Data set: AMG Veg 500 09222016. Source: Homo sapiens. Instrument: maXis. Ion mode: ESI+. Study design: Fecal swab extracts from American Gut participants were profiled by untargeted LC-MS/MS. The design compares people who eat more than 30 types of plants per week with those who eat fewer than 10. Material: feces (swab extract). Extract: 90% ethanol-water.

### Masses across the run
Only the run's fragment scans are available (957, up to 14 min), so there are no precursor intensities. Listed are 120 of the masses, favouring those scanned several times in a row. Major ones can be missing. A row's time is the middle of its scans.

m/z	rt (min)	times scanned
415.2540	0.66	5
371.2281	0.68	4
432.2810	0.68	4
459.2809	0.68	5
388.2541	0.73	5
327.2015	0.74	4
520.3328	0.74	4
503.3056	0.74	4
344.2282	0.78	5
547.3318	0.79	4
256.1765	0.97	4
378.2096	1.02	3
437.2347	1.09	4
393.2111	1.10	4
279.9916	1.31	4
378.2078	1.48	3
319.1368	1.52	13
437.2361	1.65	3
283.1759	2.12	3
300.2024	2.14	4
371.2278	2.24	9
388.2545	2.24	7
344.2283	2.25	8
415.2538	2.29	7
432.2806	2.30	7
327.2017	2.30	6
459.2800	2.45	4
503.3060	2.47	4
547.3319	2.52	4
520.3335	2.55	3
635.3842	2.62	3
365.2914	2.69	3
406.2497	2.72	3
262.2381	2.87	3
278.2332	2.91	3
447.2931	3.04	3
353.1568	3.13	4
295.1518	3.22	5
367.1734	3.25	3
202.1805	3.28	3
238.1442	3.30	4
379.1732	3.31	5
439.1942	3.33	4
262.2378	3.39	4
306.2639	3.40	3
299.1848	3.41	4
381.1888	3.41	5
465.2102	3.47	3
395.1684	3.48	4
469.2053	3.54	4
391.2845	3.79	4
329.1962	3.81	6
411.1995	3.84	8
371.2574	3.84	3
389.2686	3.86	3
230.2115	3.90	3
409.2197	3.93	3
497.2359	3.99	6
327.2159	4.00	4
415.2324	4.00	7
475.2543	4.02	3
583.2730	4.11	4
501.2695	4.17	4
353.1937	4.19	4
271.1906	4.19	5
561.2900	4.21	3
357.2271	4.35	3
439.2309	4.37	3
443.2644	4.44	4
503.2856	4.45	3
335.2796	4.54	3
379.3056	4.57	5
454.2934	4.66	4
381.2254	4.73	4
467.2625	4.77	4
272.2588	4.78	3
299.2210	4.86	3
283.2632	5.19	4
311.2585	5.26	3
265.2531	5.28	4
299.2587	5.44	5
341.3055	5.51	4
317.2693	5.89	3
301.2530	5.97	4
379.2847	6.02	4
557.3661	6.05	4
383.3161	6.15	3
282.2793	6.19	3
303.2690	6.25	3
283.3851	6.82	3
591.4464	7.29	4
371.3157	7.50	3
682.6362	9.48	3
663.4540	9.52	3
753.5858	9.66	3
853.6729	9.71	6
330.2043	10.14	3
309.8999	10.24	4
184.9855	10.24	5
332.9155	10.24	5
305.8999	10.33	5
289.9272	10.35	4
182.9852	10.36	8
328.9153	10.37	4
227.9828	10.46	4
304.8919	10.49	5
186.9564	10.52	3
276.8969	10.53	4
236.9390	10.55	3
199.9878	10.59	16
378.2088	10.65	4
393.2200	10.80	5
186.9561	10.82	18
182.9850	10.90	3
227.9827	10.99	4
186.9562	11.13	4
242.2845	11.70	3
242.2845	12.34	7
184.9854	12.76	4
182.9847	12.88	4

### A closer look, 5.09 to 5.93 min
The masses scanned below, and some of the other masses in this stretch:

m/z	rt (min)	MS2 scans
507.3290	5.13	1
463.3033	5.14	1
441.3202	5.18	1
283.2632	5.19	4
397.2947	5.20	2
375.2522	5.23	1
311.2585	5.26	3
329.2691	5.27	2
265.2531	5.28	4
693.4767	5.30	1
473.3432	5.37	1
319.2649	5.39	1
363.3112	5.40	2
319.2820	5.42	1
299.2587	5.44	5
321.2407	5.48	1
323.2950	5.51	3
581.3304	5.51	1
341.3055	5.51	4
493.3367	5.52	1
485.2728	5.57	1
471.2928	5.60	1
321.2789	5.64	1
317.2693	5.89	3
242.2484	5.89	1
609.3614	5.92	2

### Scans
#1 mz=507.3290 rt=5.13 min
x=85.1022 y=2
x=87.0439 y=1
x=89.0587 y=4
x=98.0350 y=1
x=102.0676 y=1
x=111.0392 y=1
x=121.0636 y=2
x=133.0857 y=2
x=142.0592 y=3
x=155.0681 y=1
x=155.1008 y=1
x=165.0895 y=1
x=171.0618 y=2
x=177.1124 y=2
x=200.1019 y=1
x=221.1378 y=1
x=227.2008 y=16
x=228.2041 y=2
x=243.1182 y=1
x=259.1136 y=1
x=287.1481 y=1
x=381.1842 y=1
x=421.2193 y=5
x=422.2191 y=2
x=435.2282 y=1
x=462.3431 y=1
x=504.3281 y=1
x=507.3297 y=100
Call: Assigned product ions: 421.2193 C21H34NaO7+, 259.1136 C10H20NaO6+, 243.1182 C10H20NaO5+, 227.2008 C14H27O2+, 171.0618 C6H12NaO4+, 121.0636 C8H9O+. C27H48NaO7+; most likely C27H48O7 as [M+Na]+. No structure assigned. Class: Benzene and substituted derivatives.
Ranked candidates for C27H48O7 [M+Na]+: CCCCCCC(C)(C)c1ccc(OCCOCCOCCOCCOCCOCCO)cc1: 0.49; CCC(C)CCC(CC)c1ccc(OCCOCCOCCOCCOCCOCCO)cc1: 0.04; CCC(C)(C)CC(C)(C)c1ccc(OCCOCCOCCOCCOCCOCCO)cc1 (in silico): 0.03; none of these: 0.44

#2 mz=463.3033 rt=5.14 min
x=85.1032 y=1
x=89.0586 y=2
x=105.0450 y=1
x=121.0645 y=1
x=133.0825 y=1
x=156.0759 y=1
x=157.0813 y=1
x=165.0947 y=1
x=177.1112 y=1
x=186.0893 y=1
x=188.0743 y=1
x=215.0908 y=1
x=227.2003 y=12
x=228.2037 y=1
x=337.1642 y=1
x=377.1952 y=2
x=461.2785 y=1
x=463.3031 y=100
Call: C25H44NaO6+; most likely C25H44O6 as [M+Na]+. No structure assigned. Class: Benzene and substituted derivatives. This ion alone may not settle the call.

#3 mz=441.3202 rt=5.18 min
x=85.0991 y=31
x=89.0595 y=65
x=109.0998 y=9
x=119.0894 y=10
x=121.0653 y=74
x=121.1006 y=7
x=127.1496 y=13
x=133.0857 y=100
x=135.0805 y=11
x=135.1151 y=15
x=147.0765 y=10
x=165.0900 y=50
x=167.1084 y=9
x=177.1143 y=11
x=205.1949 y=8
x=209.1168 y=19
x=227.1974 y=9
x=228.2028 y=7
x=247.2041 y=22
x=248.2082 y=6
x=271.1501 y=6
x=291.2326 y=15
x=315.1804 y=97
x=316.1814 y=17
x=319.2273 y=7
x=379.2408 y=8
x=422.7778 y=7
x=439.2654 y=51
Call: Comes out with scan 2, and together they fit one molecule, C25H44O6, as [M+Na]+ there and [M+H]+ here. That would make the ion C25H45O6+.
Ranked candidates for C25H44O6 [M+H]+: CCCCCCC(C)(C)c1ccc(OCCOCCOCCOCCOCCO)cc1: 0.23; CCCCCCCCCc1ccc(OCCOCCOCCOCCOCCO)cc1: 0.22; none of these: 0.55

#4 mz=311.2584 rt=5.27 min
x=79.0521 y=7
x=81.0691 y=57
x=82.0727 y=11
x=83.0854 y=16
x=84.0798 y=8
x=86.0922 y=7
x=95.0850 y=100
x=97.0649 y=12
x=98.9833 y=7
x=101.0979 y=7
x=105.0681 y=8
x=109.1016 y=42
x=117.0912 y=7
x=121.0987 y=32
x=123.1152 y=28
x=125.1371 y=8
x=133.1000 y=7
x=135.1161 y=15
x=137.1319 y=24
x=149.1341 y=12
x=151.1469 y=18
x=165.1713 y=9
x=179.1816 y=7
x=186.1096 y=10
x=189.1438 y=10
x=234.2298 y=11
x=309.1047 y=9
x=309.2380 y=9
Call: Fragment formulas: 137.1319 C10H17+, 109.1016 C8H13+, 95.0850 C7H11+, 81.0691 C6H9+. Composition C19H35O3+; not identified further. Class: Fatty Acyls.

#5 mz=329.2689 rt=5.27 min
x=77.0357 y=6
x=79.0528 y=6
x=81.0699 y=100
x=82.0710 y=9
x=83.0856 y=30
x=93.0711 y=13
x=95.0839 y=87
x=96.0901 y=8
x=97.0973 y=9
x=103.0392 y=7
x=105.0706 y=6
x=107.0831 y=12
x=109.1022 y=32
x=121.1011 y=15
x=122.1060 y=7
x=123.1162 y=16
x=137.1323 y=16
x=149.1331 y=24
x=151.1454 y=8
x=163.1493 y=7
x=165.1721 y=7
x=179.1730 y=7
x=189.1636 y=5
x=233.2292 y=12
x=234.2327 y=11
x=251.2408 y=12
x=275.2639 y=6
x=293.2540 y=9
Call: Ion formula probably C19H37O4+. This ion alone may not settle the call.

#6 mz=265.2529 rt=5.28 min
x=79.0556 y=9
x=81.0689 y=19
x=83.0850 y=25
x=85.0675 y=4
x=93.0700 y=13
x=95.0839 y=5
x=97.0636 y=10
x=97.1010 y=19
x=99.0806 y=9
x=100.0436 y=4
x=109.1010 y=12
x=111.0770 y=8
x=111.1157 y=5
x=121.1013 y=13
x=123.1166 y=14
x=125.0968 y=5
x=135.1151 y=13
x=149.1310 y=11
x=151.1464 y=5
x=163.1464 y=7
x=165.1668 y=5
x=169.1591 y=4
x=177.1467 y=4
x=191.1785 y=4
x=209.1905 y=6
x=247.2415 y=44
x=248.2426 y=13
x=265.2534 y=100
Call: Assigned product ions: 247.2415 C18H31+, 97.1010 C7H13+, 83.0850 C6H11+, 81.0689 C6H9+. Composition C18H33O+; not identified further.

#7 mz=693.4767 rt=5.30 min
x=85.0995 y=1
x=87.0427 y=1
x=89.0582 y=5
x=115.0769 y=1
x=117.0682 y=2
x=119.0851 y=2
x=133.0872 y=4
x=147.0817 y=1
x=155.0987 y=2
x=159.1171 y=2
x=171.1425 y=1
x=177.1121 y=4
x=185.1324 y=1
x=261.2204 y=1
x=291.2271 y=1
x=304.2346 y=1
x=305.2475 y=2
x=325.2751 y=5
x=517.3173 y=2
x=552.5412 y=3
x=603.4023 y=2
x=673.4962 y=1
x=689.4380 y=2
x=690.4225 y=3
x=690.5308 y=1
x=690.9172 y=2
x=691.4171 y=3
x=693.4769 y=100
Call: Small ions: 159.1171 C12H15+, 119.0851 C9H11+. No formula scored well. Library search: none.

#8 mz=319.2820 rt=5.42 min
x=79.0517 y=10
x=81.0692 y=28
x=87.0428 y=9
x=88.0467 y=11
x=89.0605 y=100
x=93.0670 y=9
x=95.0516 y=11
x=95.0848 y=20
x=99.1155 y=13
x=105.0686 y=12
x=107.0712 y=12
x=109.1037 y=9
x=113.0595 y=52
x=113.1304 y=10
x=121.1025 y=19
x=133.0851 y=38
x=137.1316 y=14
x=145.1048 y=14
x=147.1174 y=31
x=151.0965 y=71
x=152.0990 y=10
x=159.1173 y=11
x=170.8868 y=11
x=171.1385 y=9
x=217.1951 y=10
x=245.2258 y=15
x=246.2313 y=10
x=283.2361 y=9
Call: Ion formula probably C18H39O4+. A better scan would help confirm this.

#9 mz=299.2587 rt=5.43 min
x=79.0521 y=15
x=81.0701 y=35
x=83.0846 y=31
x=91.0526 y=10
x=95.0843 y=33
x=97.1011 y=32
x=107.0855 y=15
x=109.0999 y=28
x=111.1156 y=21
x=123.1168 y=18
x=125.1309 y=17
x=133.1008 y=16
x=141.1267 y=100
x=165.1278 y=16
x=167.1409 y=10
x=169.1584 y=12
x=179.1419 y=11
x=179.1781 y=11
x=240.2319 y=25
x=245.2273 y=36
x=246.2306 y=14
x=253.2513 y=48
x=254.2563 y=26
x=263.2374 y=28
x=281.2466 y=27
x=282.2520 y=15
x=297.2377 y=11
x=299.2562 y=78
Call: Mass differences fit H2O to 281.2466, 2 H2O to 263.2374, CH2O2 to 253.2513, 3 H2O to 245.2273. Assigned product ions: 253.2513 C17H33O+, 141.1267 C9H17O+, 81.0701 C6H9+. C18H35O3+; most likely C18H34O3 as [M+H]+. No structure assigned.
Ranked candidates for C18H34O3 [M+H]+: 10-Oxooctadecanoic acid, CCCCCCCCC(=O)CCCCCCCCC(=O)O: 0.26; FA 18:1+1O, CCCCCCCCC1OC1CCCCCCCC(=O)O: 0.05; none of these: 0.69

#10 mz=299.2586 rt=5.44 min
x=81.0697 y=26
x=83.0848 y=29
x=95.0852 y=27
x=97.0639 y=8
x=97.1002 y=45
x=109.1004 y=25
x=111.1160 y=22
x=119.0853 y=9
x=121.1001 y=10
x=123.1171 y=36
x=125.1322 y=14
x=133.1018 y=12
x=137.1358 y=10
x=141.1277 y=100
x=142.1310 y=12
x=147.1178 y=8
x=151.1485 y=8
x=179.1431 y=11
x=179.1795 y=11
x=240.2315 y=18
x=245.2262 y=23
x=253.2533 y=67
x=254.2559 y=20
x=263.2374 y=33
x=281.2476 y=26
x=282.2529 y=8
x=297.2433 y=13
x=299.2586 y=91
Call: Mass differences fit H2O to 281.2476, 2 H2O to 263.2374, CH2O2 to 253.2533, 3 H2O to 245.2262. Fragments: 141.1277 C9H17O+, 123.1171 C9H15+, 97.1002 C7H13+. C18H35O3+; most likely C18H34O3 as [M+H]+. No structure assigned.
Ranked candidates for C18H34O3 [M+H]+: 10-Oxooctadecanoic acid, CCCCCCCCC(=O)CCCCCCCCC(=O)O: 0.26; FA 18:1+1O, CCCCCCCCC1OC1CCCCCCCC(=O)O: 0.05; none of these: 0.69

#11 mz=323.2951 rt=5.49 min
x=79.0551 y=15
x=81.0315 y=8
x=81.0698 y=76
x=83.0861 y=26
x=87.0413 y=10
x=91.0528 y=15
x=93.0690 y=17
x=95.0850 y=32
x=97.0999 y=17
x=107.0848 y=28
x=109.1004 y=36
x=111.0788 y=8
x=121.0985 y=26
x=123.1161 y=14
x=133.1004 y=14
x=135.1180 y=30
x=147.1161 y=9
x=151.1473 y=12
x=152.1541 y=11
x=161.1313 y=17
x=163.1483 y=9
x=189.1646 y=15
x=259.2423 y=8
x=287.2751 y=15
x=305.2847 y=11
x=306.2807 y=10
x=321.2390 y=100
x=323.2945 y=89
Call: Mass differences fit H2O to 305.2847. Composition C21H39O2+; not identified further. A better scan would help confirm this.

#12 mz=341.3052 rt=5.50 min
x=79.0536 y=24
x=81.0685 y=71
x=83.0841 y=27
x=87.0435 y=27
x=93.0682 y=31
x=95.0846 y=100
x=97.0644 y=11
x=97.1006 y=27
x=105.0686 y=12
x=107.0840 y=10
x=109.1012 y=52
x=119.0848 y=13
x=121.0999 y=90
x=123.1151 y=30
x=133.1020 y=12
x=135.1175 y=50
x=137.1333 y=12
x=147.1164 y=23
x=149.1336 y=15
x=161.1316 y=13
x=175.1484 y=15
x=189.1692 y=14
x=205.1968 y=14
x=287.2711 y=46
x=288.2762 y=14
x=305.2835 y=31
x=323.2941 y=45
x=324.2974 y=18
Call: Mass differences fit H2O to 323.2941, 2 H2O to 305.2835. Fragments: 121.0999 C9H13+, 109.1012 C8H13+, 95.0846 C7H11+. C21H41O3+; most likely C21H40O3 as [M+H]+. No structure assigned.

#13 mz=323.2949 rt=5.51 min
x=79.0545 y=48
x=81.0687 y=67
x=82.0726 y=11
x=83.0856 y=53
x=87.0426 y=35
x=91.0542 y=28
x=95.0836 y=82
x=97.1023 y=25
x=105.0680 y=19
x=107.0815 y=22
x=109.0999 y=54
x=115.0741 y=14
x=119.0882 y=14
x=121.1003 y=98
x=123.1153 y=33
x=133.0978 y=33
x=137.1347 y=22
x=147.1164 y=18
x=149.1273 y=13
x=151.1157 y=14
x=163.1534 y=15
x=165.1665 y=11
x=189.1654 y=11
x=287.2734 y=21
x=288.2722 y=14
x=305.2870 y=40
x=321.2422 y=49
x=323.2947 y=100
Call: Comes out with scan 12, and together they fit one molecule, C21H40O3, as [M+H]+ there and [M+H-H2O]+ here. That would make the ion C21H39O2+.

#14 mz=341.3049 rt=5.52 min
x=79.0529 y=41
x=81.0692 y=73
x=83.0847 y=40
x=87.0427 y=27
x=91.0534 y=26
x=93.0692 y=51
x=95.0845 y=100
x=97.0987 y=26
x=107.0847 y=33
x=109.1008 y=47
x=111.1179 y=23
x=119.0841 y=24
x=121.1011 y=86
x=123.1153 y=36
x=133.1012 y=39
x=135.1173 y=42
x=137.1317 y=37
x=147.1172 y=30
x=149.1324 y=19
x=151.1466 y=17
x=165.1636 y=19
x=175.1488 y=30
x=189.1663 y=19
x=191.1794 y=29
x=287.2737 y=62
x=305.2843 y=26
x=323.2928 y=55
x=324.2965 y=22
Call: Composition C21H41O3+; not identified further.

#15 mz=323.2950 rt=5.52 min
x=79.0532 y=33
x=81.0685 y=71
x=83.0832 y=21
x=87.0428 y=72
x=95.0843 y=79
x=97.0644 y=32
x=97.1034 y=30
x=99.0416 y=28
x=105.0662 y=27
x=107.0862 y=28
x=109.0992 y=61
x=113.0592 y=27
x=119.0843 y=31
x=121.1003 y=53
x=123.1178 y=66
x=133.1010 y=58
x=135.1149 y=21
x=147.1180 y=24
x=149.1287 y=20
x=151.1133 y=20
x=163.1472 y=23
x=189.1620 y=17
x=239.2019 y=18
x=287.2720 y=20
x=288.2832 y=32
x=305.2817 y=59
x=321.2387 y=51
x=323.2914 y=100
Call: Comes out with scan 12, and the two masses fit one molecule, C21H40O3, as [M+H]+ there and [M+H-H2O]+ here. The ion is then C21H39O2+.

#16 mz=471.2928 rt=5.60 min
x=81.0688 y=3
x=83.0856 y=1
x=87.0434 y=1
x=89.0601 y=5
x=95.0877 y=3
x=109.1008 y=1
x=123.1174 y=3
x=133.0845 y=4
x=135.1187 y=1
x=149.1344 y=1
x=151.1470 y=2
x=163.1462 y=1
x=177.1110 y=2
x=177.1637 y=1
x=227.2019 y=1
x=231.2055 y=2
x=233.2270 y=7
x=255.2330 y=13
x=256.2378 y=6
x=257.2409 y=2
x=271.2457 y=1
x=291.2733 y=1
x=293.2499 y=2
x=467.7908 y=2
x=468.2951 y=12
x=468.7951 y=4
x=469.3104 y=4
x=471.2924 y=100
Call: Small ions: 151.1470 C11H19+, 109.1008 C8H13+, 89.0601 C4H9O2+, 87.0434 C4H7O2+, 81.0688 C6H9+. No formula scored well. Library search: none.

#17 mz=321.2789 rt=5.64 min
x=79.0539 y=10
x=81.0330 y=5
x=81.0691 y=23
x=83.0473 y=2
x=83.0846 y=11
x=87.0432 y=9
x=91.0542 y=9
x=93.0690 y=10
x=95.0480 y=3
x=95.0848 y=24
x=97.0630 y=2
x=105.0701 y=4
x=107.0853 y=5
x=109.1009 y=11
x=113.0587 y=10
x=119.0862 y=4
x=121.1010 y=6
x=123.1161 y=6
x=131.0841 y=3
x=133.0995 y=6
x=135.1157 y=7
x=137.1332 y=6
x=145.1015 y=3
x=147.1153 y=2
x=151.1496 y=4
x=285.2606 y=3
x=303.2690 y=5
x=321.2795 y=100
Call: Fragments: 113.0587 C6H9O2+, 109.1009 C8H13+, 95.0848 C7H11+, 83.0846 C6H11+, 81.0691 C6H9+, 79.0539 C6H7+. Composition C21H37O2+; not identified further.

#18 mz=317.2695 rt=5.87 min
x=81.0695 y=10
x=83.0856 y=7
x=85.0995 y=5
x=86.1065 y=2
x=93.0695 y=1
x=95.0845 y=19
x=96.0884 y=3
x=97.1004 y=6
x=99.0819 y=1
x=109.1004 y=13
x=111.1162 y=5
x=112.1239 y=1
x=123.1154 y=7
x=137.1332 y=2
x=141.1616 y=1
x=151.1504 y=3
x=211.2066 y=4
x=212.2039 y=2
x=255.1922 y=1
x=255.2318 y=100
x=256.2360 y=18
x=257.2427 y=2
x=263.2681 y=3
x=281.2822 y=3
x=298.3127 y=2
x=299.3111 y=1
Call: Fragment formulas: 255.2318 C16H31O2+, 109.1004 C8H13+, 95.0845 C7H11+, 81.0695 C6H9+. [M+H]+ of C18H36O4; probably 2-(2-hydroxyethoxy)ethyl tetradecanoate, CCCCCCCCCCCCCC(=O)OCCOCCO or a near isomer. Class: Fatty Acyls.

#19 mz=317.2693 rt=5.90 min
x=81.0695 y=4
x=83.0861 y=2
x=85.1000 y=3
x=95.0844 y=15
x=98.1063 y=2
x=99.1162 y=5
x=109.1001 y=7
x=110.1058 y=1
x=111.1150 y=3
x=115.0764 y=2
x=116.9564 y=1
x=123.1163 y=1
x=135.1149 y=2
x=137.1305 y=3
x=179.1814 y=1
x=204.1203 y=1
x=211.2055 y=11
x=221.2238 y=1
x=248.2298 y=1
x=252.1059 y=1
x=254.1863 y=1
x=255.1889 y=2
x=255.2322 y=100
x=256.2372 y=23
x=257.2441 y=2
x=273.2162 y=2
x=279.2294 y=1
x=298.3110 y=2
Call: Fragments: 255.2322 C16H31O2+, 211.2055 C14H27O+, 109.1001 C8H13+, 99.1162 C7H15+, 95.0844 C7H11+. [M+H]+ of C18H36O4; probably 2-(2-hydroxyethoxy)ethyl tetradecanoate, CCCCCCCCCCCCCC(=O)OCCOCCO or a near isomer. Class: Fatty Acyls.

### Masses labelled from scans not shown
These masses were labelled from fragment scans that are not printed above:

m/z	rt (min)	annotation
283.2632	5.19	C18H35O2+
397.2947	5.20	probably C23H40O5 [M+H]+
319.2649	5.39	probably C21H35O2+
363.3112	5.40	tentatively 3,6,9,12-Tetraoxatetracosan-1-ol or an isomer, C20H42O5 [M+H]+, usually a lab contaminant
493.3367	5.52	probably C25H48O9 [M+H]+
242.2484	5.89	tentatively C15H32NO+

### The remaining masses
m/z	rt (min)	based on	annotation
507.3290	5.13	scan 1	probably C27H48O7 [M+Na]+
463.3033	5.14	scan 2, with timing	probably [M+Na]+ of the molecule that gives 441.3202 (C25H44O6)
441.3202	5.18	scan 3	probably C25H44O6 [M+H]+
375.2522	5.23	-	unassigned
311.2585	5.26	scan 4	C19H35O3+
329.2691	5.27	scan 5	tentatively C19H37O4+
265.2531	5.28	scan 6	C18H33O+
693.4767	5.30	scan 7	unassigned
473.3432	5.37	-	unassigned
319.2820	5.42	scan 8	tentatively C18H39O4+
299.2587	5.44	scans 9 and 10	probably C18H34O3 [M+H]+
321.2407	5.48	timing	probably [M+Na]+ of the molecule that gives 299.2587 (C18H34O3)
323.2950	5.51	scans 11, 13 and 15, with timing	probably [M+H-H2O]+ of the molecule that gives 341.3055 (C21H40O3)
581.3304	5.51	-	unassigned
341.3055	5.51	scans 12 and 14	probably C21H40O3 [M+H]+
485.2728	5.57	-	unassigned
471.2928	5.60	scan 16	unassigned
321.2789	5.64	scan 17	C21H37O2+
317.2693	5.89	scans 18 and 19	likely 2-(2-hydroxyethoxy)ethyl tetradecanoate or an isomer, C18H36O4 [M+H]+, usually a lab contaminant
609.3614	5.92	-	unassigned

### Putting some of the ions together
- At 5.18 min, 2 masses probably come from one molecule, C25H44O6: 441.3202 [M+H]+ and 463.3033 [M+Na]+.
- At 5.44 min, 2 masses probably come from one molecule, C18H34O3: 299.2587 [M+H]+ and 321.2407 [M+Na]+.
- At 5.51 min, 2 masses probably come from one molecule, C21H40O3: 341.3055 [M+H]+ and 323.2950 [M+H-H2O]+.